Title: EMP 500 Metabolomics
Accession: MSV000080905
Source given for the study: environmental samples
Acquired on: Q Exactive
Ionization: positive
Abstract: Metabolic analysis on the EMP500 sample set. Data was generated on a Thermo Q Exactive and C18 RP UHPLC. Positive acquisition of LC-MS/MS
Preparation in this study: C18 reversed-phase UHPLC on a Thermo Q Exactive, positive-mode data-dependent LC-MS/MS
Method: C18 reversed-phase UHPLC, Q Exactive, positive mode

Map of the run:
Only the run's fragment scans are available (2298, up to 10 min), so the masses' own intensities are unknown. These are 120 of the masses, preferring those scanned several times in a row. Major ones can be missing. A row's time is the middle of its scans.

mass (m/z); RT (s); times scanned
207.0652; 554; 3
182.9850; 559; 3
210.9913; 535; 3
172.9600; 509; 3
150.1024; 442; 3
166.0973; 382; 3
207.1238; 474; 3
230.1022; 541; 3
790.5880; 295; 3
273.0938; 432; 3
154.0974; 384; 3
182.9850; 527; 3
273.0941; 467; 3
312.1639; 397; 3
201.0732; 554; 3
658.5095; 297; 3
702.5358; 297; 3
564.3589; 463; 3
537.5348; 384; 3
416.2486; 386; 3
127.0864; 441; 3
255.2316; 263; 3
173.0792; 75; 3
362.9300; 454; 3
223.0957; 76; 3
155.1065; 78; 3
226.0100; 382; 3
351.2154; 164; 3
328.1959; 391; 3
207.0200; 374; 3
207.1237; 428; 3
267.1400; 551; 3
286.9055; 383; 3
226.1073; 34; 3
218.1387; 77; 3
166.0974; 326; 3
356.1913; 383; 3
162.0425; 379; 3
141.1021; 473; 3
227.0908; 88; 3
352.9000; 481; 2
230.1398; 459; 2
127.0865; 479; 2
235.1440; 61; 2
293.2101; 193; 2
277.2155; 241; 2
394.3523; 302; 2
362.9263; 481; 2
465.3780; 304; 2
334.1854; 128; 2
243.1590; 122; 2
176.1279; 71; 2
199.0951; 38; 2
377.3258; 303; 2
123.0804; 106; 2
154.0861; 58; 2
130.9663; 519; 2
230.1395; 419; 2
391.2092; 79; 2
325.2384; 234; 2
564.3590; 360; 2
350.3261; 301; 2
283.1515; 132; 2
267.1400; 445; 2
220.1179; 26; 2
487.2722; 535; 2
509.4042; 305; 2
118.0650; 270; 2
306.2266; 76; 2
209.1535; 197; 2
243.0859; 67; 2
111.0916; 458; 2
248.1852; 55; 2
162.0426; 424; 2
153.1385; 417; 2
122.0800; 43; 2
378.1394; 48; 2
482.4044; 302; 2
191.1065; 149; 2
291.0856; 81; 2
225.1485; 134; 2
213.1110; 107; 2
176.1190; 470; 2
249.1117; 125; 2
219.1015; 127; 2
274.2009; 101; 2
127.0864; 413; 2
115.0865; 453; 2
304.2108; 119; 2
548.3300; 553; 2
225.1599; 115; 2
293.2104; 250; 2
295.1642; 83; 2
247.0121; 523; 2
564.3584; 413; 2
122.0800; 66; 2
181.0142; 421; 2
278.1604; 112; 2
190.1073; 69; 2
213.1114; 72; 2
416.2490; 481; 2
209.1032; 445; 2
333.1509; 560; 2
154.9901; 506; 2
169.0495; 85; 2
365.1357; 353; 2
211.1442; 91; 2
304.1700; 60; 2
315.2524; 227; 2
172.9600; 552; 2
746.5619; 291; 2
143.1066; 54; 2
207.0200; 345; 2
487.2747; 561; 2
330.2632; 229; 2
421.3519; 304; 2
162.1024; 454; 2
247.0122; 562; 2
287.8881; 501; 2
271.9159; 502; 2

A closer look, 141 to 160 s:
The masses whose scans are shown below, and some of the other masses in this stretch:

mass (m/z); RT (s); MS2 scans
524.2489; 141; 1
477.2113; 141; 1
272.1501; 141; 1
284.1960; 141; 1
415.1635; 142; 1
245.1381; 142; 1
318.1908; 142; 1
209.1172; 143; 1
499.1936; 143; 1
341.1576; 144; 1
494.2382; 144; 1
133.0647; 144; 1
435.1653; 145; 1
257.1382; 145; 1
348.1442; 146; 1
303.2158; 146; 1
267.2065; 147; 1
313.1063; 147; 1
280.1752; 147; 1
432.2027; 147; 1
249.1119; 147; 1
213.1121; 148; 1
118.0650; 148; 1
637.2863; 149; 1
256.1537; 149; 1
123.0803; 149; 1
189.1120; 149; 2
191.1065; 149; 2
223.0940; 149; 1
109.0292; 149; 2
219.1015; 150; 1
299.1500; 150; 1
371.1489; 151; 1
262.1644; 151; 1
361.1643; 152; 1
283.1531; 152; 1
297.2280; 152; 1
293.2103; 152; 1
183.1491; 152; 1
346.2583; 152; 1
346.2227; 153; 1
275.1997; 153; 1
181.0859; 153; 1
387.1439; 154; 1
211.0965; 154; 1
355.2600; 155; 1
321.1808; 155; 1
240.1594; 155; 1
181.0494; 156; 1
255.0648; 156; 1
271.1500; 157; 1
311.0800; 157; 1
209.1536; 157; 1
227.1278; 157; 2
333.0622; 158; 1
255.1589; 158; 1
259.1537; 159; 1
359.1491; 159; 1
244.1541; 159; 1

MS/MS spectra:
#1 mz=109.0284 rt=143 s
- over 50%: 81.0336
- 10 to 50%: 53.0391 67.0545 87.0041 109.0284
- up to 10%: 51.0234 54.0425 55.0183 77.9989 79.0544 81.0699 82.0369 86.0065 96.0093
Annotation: Composition C6H5O2+; not identified further. May be an in-source fragment.
Assigned peaks:
m/z 53.0391 C4H5+ (loss of C2O2)
m/z 81.0336 C5H5O+ (loss of CO)
m/z 109.0284 C6H5O2+ precursor

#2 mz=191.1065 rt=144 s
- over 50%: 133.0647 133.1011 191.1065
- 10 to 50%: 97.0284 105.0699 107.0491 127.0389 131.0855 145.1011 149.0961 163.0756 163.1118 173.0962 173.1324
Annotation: Composition C12H15O2+; not identified further.
Assigned peaks:
m/z 97.0284 C5H5O2+ (loss of C7H10)
m/z 105.0699 C8H9+ (loss of C4H6O2)
m/z 107.0491 C7H7O+ (loss of C5H8O)
m/z 131.0855 C10H11+ (loss of C2H4O2)
m/z 133.0647 C9H9O+ (loss of C3H6O)
m/z 133.1011 C10H13+ (loss of C2H2O2)
m/z 145.1011 C11H13+ (loss of CH2O2)
m/z 149.0961 C10H13O+ (loss of C2H2O)
m/z 163.0756 C10H11O2+ (loss of C2H4)
m/z 163.1118 C11H15O+ (loss of CO)
m/z 173.0962 C12H13O+ (loss of H2O)
m/z 191.1065 C12H15O2+ precursor

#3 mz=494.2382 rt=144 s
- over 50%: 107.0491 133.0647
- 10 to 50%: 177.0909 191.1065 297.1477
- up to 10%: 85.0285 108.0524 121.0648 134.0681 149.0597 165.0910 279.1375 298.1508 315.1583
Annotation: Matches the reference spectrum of 1,7-bis(4-hydroxyphenyl)-5-[(2R,3R,4S,5S,6R)-3,4,5-trihydroxy-6-(hydroxymethyl)oxan-2-yl]oxyheptan-3-one. Formula C25H32O9, ion [M+NH4]+, structure O=C(CCc1ccc(O)cc1)CC(CCc1ccc(O)cc1)OC1OC(CO)C(O)C(O)C1O. Isomers are not excluded. Belongs to Diarylheptanoids.
Assigned peaks:
m/z 85.0285 C4H5O2+
m/z 107.0491 C7H7O+
m/z 121.0648 C8H9O+
m/z 133.0647 C9H9O+
m/z 149.0597 C9H9O2+
m/z 165.0910 C10H13O2+
m/z 177.0909 C11H13O2+
m/z 191.1065 C12H15O2+
m/z 297.1477 C19H21O3+
m/z 315.1583 C19H23O4+

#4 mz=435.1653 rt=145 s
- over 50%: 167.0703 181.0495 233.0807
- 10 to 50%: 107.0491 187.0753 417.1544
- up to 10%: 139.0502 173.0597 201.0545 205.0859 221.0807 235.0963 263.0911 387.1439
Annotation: Likely formula C22H26O9 ([M+H]+, ion C22H27O9+). Likely class: Furanoid lignans.
Structure candidates for C22H26O9 [M+H]+, most likely first:
Ciwujiatone, COc1cc(C(=O)C2COC(c3cc(OC)c(O)c(OC)c3)C2CO)cc(OC)c1O 0.45
COc1cc(C2OCC3C2COC3(O)c2cc(OC)c(O)c(OC)c2)cc(OC)c1O (in silico) 0.03
other 0.52
Assigned peaks:
m/z 107.0491 C7H7O+
m/z 167.0703 C9H11O3+
m/z 173.0597 C11H9O2+
m/z 181.0495 C9H9O4+
m/z 187.0753 C12H11O2+
m/z 201.0545 C12H9O3+
m/z 205.0859 C12H13O3+
m/z 221.0807 C12H13O4+
m/z 233.0807 C13H13O4+
m/z 235.0963 C13H15O4+
m/z 263.0911 C14H15O5+
m/z 387.1439 C21H23O7+ (loss of CH4O2)
m/z 417.1544 C22H25O8+ (loss of H2O)

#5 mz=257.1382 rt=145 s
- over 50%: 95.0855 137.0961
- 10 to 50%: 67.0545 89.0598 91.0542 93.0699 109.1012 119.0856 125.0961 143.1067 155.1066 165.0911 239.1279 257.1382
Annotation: Composition C13H21O5+; not identified further.
Assigned peaks:
m/z 67.0545 C5H7+
m/z 89.0598 C4H9O2+
m/z 91.0542 C7H7+
m/z 93.0699 C7H9+
m/z 95.0855 C7H11+
m/z 109.1012 C8H13+
m/z 119.0856 C9H11+
m/z 125.0961 C8H13O+
m/z 137.0961 C9H13O+
m/z 143.1067 C8H15O2+
m/z 155.1066 C9H15O2+
m/z 165.0911 C10H13O2+ (loss of C3H8O3)
m/z 239.1279 C13H19O4+ (loss of H2O)
m/z 257.1382 C13H21O5+ precursor

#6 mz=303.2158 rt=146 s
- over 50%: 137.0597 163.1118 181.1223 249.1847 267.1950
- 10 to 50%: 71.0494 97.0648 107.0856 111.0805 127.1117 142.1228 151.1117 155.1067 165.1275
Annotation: Likely formula C16H30O5 ([M+H]+, ion C16H31O5+).
Assigned peaks:
m/z 71.0494 C4H7O+
m/z 97.0648 C6H9O+
m/z 107.0856 C8H11+
m/z 111.0805 C7H11O+
m/z 127.1117 C8H15O+
m/z 137.0597 C8H9O2+
m/z 151.1117 C10H15O+
m/z 155.1067 C9H15O2+
m/z 163.1118 C11H15O+
m/z 165.1275 C11H17O+
m/z 249.1847 C16H25O2+ (loss of 3 H2O)
m/z 267.1950 C16H27O3+ (loss of 2 H2O)

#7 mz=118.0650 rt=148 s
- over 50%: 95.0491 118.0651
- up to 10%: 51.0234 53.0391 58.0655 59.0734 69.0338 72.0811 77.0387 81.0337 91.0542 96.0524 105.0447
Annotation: Tentative composition C8H8N+.

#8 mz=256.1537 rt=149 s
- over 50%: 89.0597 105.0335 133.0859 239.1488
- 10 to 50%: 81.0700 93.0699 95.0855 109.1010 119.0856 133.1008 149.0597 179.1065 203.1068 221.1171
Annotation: Likely formula C13H18O4 ([M+NH4]+, ion C13H22NO4+). A better scan would help confirm this.
Assigned peaks:
m/z 81.0700 C6H9+
m/z 89.0597 C4H9O2+
m/z 93.0699 C7H9+
m/z 95.0855 C7H11+
m/z 105.0335 C7H5O+
m/z 109.1010 C8H13+
m/z 119.0856 C9H11+
m/z 133.0859 C6H13O3+
m/z 133.1008 C10H13+
m/z 179.1065 C11H15O2+ (loss of C2H7NO2)
m/z 203.1068 C13H15O2+ (loss of 2 H2O + NH3)
m/z 221.1171 C13H17O3+ (loss of H2O + NH3)

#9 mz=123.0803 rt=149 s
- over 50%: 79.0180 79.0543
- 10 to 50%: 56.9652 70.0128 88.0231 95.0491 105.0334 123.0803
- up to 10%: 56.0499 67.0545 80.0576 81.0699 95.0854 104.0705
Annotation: Likely formula C8H10O ([M+H]+, ion C8H11O+).
Assigned peaks:
m/z 67.0545 C5H7+ (loss of C3H4O)
m/z 79.0180 C5H3O+ (loss of C3H8)
m/z 79.0543 C6H7+ (loss of C2H4O)
m/z 81.0699 C6H9+ (loss of C2H2O)
m/z 95.0491 C6H7O+ (loss of C2H4)
m/z 95.0854 C7H11+ (loss of CO)
m/z 123.0803 C8H11O+ precursor

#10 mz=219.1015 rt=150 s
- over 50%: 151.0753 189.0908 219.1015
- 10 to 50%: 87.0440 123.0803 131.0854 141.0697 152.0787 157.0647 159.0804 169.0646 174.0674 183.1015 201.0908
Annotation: Composition C13H15O3+; not identified further.
Assigned peaks:
m/z 87.0440 C4H7O2+
m/z 123.0803 C8H11O+ (loss of C5H4O2)
m/z 131.0854 C10H11+ (loss of C3H4O3)
m/z 141.0697 C11H9+ (loss of C2H6O3)
m/z 151.0753 C9H11O2+ (loss of C4H4O)
m/z 157.0647 C11H9O+ (loss of C2H6O2)
m/z 159.0804 C11H11O+ (loss of C2H4O2)
m/z 169.0646 C12H9O+
m/z 174.0674 C11H10O2+•
m/z 189.0908 C12H13O2+ (loss of CH2O)
m/z 201.0908 C13H13O2+ (loss of H2O)
m/z 219.1015 C13H15O3+ precursor

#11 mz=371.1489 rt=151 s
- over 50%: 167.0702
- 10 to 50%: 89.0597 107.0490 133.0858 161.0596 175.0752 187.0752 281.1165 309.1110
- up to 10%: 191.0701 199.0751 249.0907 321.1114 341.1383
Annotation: Tentative composition C21H23O6+.
Assigned peaks:
m/z 107.0490 C7H7O+
m/z 161.0596 C10H9O2+
m/z 167.0702 C9H11O3+
m/z 175.0752 C11H11O2+
m/z 187.0752 C12H11O2+
m/z 191.0701 C11H11O3+
m/z 199.0751 C13H11O2+
m/z 249.0907 C17H13O2+
m/z 281.1165 C18H17O3+ (loss of C3H6O3)
m/z 309.1110 C19H17O4+ (loss of C2H6O2)
m/z 321.1114 C20H17O4+
m/z 341.1383 C20H21O5+ (loss of CH2O)

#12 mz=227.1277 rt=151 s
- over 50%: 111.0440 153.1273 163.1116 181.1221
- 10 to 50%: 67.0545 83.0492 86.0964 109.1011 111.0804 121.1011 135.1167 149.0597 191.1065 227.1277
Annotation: Neutral losses: 2 H2O to 191.1065, CH2O2 to 181.1221, CH2O2 + H2O to 163.1116, C2H2O3 to 153.1273. Small ions: 135.1167 C10H15+, 121.1011 C9H13+, 111.0804 C7H11O+, 111.0440 C6H7O2+, 109.1011 C8H13+, 86.0964 C5H12N+, 83.0492 C5H7O+, 67.0545 C5H7+. No formula scored well. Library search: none.

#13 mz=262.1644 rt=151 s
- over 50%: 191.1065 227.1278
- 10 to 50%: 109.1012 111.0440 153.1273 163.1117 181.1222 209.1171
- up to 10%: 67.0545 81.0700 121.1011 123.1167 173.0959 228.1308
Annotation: Likely formula C12H20O5 ([M+NH4]+, ion C12H24NO5+).
Assigned peaks:
m/z 67.0545 C5H7+
m/z 81.0700 C6H9+
m/z 109.1012 C8H13+
m/z 111.0440 C6H7O2+
m/z 121.1011 C9H13+
m/z 123.1167 C9H15+
m/z 153.1273 C10H17O+
m/z 163.1117 C11H15O+
m/z 173.0959 C12H13O+
m/z 181.1222 C11H17O2+
m/z 191.1065 C12H15O2+
m/z 209.1171 C12H17O3+ (loss of 2 H2O + NH3)
m/z 227.1278 C12H19O4+ (loss of H2O + NH3)

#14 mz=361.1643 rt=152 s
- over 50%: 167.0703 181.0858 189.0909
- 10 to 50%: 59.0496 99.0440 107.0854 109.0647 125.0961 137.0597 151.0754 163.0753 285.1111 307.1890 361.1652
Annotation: Composition C20H25O6+; not identified further.
Assigned peaks:
m/z 59.0496 C3H7O+
m/z 99.0440 C5H7O2+
m/z 107.0854 C8H11+
m/z 109.0647 C7H9O+
m/z 125.0961 C8H13O+
m/z 137.0597 C8H9O2+
m/z 151.0754 C9H11O2+
m/z 163.0753 C10H11O2+
m/z 167.0703 C9H11O3+
m/z 181.0858 C10H13O3+
m/z 189.0909 C12H13O2+
m/z 285.1111 C17H17O4+ (loss of C3H8O2)
m/z 361.1652 C20H25O6+ precursor

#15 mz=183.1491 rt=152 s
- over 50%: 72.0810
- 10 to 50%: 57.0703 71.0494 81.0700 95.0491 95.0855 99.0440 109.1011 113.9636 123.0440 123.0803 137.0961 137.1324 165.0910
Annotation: Likely formula C10H18N2O ([M+H]+, ion C10H19N2O+).
Assigned peaks:
m/z 57.0703 C4H9+
m/z 71.0494 C4H7O+
m/z 72.0810 C4H10N+
m/z 81.0700 C6H9+
m/z 95.0491 C6H7O+ (loss of C4H12N2)
m/z 95.0855 C7H11+ (loss of C3H8N2O)
m/z 109.1011 C8H13+ (loss of C2H6N2O)
m/z 123.0803 C8H11O+ (loss of C2H8N2)
m/z 137.0961 C9H13O+ (loss of CH6N2)

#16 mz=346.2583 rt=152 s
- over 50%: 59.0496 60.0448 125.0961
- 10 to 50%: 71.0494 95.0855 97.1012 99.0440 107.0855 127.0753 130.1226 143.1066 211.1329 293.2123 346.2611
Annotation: Tentative composition C18H36NO5+.
Assigned peaks:
m/z 59.0496 C3H7O+
m/z 71.0494 C4H7O+
m/z 95.0855 C7H11+
m/z 97.1012 C7H13+
m/z 99.0440 C5H7O2+
m/z 107.0855 C8H11+
m/z 125.0961 C8H13O+
m/z 127.0753 C7H11O2+
m/z 143.1066 C8H15O2+
m/z 293.2123 C18H29O3+ (loss of 2 H2O + NH3)
m/z 346.2611 C18H36NO5+ precursor

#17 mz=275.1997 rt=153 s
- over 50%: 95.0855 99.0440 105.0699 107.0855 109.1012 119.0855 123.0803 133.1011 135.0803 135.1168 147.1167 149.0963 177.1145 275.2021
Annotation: Composition C18H27O2+; not identified further.
Assigned peaks:
m/z 95.0855 C7H11+
m/z 99.0440 C5H7O2+
m/z 105.0699 C8H9+
m/z 107.0855 C8H11+
m/z 109.1012 C8H13+
m/z 119.0855 C9H11+
m/z 123.0803 C8H11O+
m/z 133.1011 C10H13+
m/z 135.0803 C9H11O+
m/z 135.1168 C10H15+
m/z 147.1167 C11H15+
m/z 149.0963 C10H13O+
m/z 275.2021 C18H27O2+ precursor

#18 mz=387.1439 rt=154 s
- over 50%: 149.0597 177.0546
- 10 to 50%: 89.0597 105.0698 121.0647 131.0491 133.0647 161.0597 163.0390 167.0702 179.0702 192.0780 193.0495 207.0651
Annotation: Composition C21H23O7+; not identified further.
Assigned peaks:
m/z 89.0597 C4H9O2+
m/z 105.0698 C8H9+
m/z 121.0647 C8H9O+
m/z 131.0491 C9H7O+
m/z 133.0647 C9H9O+
m/z 149.0597 C9H9O2+
m/z 161.0597 C10H9O2+
m/z 163.0390 C9H7O3+
m/z 167.0702 C9H11O3+
m/z 177.0546 C10H9O3+
m/z 179.0702 C10H11O3+
m/z 192.0780 C11H12O3+•
m/z 193.0495 C10H9O4+
m/z 207.0651 C11H11O4+

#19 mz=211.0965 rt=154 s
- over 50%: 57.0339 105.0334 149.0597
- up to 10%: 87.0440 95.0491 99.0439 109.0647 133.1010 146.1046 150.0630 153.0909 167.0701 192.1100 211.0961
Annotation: Tentatively 2-(2-Hydroxyethoxy)ethyl benzoate, O=C(OCCOCCO)c1ccccc1 (C11H14O4, [M+H]+). Likely class: Benzene and substituted derivatives.
Structure candidates for C11H14O4 [M+H]+, most likely first:
2-(2-Hydroxyethoxy)ethyl benzoate, O=C(OCCOCCO)c1ccccc1 0.63
other 0.37
Assigned peaks:
m/z 57.0339 C3H5O+
m/z 95.0491 C6H7O+
m/z 105.0334 C7H5O+
m/z 149.0597 C9H9O2+ (loss of C2H6O2)
m/z 167.0701 C9H11O3+ (loss of C2H4O)
m/z 211.0961 C11H15O4+ precursor

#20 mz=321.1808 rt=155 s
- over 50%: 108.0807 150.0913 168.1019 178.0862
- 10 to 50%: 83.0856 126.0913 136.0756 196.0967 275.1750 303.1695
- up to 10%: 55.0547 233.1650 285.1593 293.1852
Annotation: Likely formula C17H24N2O4 ([M+H]+, ion C17H25N2O4+).
Assigned peaks:
m/z 55.0547 C4H7+
m/z 83.0856 C6H11+
m/z 108.0807 C7H10N+
m/z 126.0913 C7H12NO+
m/z 136.0756 C8H10NO+
m/z 150.0913 C9H12NO+
m/z 168.1019 C9H14NO2+
m/z 178.0862 C10H12NO2+
m/z 196.0967 C10H14NO3+
m/z 233.1650 C14H21N2O+ (loss of C3H4O3)
m/z 275.1750 C16H23N2O2+ (loss of CH2O2)
m/z 285.1593 C17H21N2O2+ (loss of 2 H2O)
m/z 293.1852 C16H25N2O3+ (loss of CO)
m/z 303.1695 C17H23N2O3+ (loss of H2O)

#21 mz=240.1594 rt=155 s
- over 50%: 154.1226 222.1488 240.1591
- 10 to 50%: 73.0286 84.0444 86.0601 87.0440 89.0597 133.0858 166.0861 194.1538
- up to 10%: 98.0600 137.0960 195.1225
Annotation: Likely formula C13H21NO3 ([M+H]+, ion C13H22NO3+).
Assigned peaks:
m/z 73.0286 C3H5O2+
m/z 84.0444 C4H6NO+
m/z 86.0601 C4H8NO+
m/z 87.0440 C4H7O2+
m/z 98.0600 C5H8NO+
m/z 137.0960 C9H13O+
m/z 154.1226 C9H16NO+ (loss of C4H6O2)
m/z 166.0861 C9H12NO2+ (loss of C4H10O)
m/z 194.1538 C12H20NO+ (loss of CH2O2)
m/z 222.1488 C13H20NO2+ (loss of H2O)
m/z 240.1591 C13H22NO3+ precursor

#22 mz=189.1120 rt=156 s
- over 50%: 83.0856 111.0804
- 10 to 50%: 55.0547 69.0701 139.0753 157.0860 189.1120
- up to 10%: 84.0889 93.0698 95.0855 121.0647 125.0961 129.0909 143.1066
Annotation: Composition C9H17O4+; not identified further. May be an in-source fragment.
Assigned peaks:
m/z 55.0547 C4H7+
m/z 69.0701 C5H9+
m/z 83.0856 C6H11+
m/z 93.0698 C7H9+
m/z 95.0855 C7H11+ (loss of C2H6O4)
m/z 111.0804 C7H11O+ (loss of C2H6O3)
m/z 129.0909 C7H13O2+ (loss of C2H4O2)
m/z 139.0753 C8H11O2+
m/z 143.1066 C8H15O2+ (loss of CH2O2)
m/z 157.0860 C8H13O3+ (loss of CH4O)
m/z 189.1120 C9H17O4+ precursor

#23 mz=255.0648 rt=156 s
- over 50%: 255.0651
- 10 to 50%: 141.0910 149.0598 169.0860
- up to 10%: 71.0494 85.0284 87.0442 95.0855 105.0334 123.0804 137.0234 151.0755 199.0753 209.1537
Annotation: Small ions: 141.0910 C8H13O2+, 95.0855 C7H11+, 87.0442 C4H7O2+, 85.0284 C4H5O2+, 71.0494 C4H7O+. No formula scored well. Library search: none.

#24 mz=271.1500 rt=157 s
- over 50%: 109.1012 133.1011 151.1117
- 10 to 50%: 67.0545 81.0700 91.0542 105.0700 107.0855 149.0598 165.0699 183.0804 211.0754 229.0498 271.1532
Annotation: Small ions: 133.1011 C10H13+, 109.1012 C8H13+, 107.0855 C8H11+, 105.0700 C8H9+, 91.0542 C7H7+, 81.0700 C6H9+, 67.0545 C5H7+. No formula scored well. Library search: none.

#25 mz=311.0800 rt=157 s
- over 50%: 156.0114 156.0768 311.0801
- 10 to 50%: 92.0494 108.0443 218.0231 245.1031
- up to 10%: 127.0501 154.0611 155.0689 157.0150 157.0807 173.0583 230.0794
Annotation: [M+H]+ of Sulfadimethoxine (C12H14N4O4S); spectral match. COc1cc(NS(=O)(=O)c2ccc(N)cc2)nc(OC)n1 Ambiguous: Sulfadoxine (COc1ncnc(NS(=O)(=O)c2ccc(N)cc2)c1OC) fits too. Class: Benzenoids > Benzene and substituted derivatives.
Assigned peaks:
m/z 92.0494 C6H6N+
m/z 108.0443 C6H6NO+
m/z 127.0501 C5H7N2O2+
m/z 154.0611 C6H8N3O2+
m/z 156.0114 C6H6NO2S+
m/z 156.0768 C6H10N3O2+
m/z 218.0231 C6H8N3O4S+ (loss of C6H7N)
m/z 245.1031 C12H13N4O2+ (loss of H2O2S)
m/z 311.0801 C12H15N4O4S+ precursor

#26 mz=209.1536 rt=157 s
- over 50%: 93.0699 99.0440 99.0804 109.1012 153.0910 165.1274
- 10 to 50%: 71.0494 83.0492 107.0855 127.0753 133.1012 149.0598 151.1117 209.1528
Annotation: Composition C13H21O2+; not identified further.
Assigned peaks:
m/z 71.0494 C4H7O+
m/z 83.0492 C5H7O+
m/z 93.0699 C7H9+
m/z 99.0440 C5H7O2+
m/z 99.0804 C6H11O+
m/z 107.0855 C8H11+
m/z 109.1012 C8H13+
m/z 127.0753 C7H11O2+ (loss of C6H10)
m/z 133.1012 C10H13+ (loss of C3H8O2)
m/z 151.1117 C10H15O+ (loss of C3H6O)
m/z 153.0910 C9H13O2+ (loss of C4H8)
m/z 165.1274 C11H17O+ (loss of C2H4O)
m/z 209.1528 C13H21O2+ precursor

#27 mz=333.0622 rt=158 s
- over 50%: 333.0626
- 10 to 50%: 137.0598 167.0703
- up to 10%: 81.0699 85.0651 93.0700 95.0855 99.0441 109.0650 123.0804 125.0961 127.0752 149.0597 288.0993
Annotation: Appears at about the same time as scan 25, and together they fit one molecule, C12H14N4O4S, as [M+H]+ there and [M+Na]+ here. [M+Na]+ of C12H14N4O4S; probably Sulfadimethoxine, COc1cc(NS(=O)(=O)c2ccc(N)cc2)nc(OC)n1 or a near isomer. This ion alone may not settle the call.
Assigned peaks:
m/z 81.0699 C6H9+
m/z 85.0651 C5H9O+
m/z 93.0700 C7H9+
m/z 95.0855 C7H11+
m/z 99.0441 C5H7O2+
m/z 109.0650 C7H9O+
m/z 123.0804 C8H11O+
m/z 125.0961 C8H13O+
m/z 127.0752 C7H11O2+
m/z 137.0598 C8H9O2+
m/z 149.0597 C9H9O2+
m/z 167.0703 C9H11O3+
m/z 333.0626 C12H14N4NaO4S+ precursor

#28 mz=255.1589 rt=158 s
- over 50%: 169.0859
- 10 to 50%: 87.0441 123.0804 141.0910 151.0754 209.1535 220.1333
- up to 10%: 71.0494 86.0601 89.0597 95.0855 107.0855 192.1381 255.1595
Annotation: Composition C14H23O4+; not identified further.
Assigned peaks:
m/z 71.0494 C4H7O+
m/z 87.0441 C4H7O2+
m/z 95.0855 C7H11+
m/z 107.0855 C8H11+
m/z 123.0804 C8H11O+
m/z 141.0910 C8H13O2+
m/z 151.0754 C9H11O2+
m/z 169.0859 C9H13O3+ (loss of C5H10O)
m/z 209.1535 C13H21O2+ (loss of CH2O2)
m/z 255.1595 C14H23O4+ precursor

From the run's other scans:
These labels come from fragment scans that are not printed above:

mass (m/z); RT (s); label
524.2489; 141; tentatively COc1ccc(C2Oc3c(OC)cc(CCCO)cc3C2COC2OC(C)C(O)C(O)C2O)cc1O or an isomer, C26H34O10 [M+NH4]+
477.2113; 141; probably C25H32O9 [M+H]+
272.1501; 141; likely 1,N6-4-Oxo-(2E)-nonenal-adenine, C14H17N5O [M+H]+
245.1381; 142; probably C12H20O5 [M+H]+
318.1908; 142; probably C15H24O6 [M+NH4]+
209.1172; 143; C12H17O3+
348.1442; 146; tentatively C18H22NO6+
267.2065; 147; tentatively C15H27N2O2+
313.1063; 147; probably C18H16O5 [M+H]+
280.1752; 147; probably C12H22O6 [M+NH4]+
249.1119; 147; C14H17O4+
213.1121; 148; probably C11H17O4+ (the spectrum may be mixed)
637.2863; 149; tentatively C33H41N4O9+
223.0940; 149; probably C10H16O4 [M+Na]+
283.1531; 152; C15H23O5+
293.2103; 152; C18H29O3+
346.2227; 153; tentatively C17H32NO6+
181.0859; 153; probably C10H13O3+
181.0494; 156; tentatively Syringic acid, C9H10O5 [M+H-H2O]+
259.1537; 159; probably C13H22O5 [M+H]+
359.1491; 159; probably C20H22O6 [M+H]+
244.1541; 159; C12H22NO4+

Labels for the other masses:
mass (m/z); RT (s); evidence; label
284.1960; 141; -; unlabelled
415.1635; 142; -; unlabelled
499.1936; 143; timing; probably [M+Na]+ of the molecule that gives 494.2382 (C25H32O9)
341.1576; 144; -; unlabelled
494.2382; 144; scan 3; putatively 1,7-bis(4-hydroxyphenyl)-5-[(2R,3R,4S,5S,6R)-3,4,5-trihydroxy-6-(hydroxymethyl)oxan-2-yl]oxyheptan-3-one or an isomer, C25H32O9 [M+NH4]+
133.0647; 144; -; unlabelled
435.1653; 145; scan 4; probably C22H26O9 [M+H]+
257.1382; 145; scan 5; C13H21O5+
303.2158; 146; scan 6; probably C16H30O5 [M+H]+
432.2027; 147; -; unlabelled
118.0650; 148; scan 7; tentatively C8H8N+
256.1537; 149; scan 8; probably C13H18O4 [M+NH4]+
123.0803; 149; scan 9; probably C8H10O [M+H]+
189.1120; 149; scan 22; C9H17O4+
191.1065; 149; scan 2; C12H15O2+
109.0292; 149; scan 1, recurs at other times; C6H5O2+ (perhaps background, or a peak's tail)
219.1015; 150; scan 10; C13H15O3+
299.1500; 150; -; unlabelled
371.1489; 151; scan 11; tentatively C21H23O6+
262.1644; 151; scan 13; probably C12H20O5 [M+NH4]+
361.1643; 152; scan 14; C20H25O6+
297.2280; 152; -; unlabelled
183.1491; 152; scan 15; probably C10H18N2O [M+H]+
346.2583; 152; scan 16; tentatively C18H36NO5+
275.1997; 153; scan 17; C18H27O2+
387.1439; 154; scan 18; C21H23O7+
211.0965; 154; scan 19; tentatively 2-(2-Hydroxyethoxy)ethyl benzoate, C11H14O4 [M+H]+, usually a lab contaminant
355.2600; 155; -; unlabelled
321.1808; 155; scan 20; probably C17H24N2O4 [M+H]+
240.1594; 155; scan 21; probably C13H21NO3 [M+H]+
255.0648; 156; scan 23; unlabelled
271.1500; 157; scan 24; unlabelled
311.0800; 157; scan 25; putatively Sulfadimethoxine or an isomer, C12H14N4O4S [M+H]+, often an added standard
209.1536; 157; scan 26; C13H21O2+
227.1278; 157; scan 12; unlabelled
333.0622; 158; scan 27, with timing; probably [M+Na]+ of the molecule that gives 311.0800 (putatively Sulfadimethoxine or an isomer), often an added standard
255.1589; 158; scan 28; C14H23O4+

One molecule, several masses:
- At 144 s, 2 masses probably come from one molecule, putatively 1,7-bis(4-hydroxyphenyl)-5-[(2R,3R,4S,5S,6R)-3,4,5-trihydroxy-6-(hydroxymethyl)oxan-2-yl]oxyheptan-3-one or an isomer (C25H32O9): 494.2382 [M+NH4]+ and 499.1936 [M+Na]+.
- At 157 s, 2 masses probably come from one molecule, putatively Sulfadimethoxine or an isomer (C12H14N4O4S), often an added standard: 311.0800 [M+H]+ and 333.0622 [M+Na]+.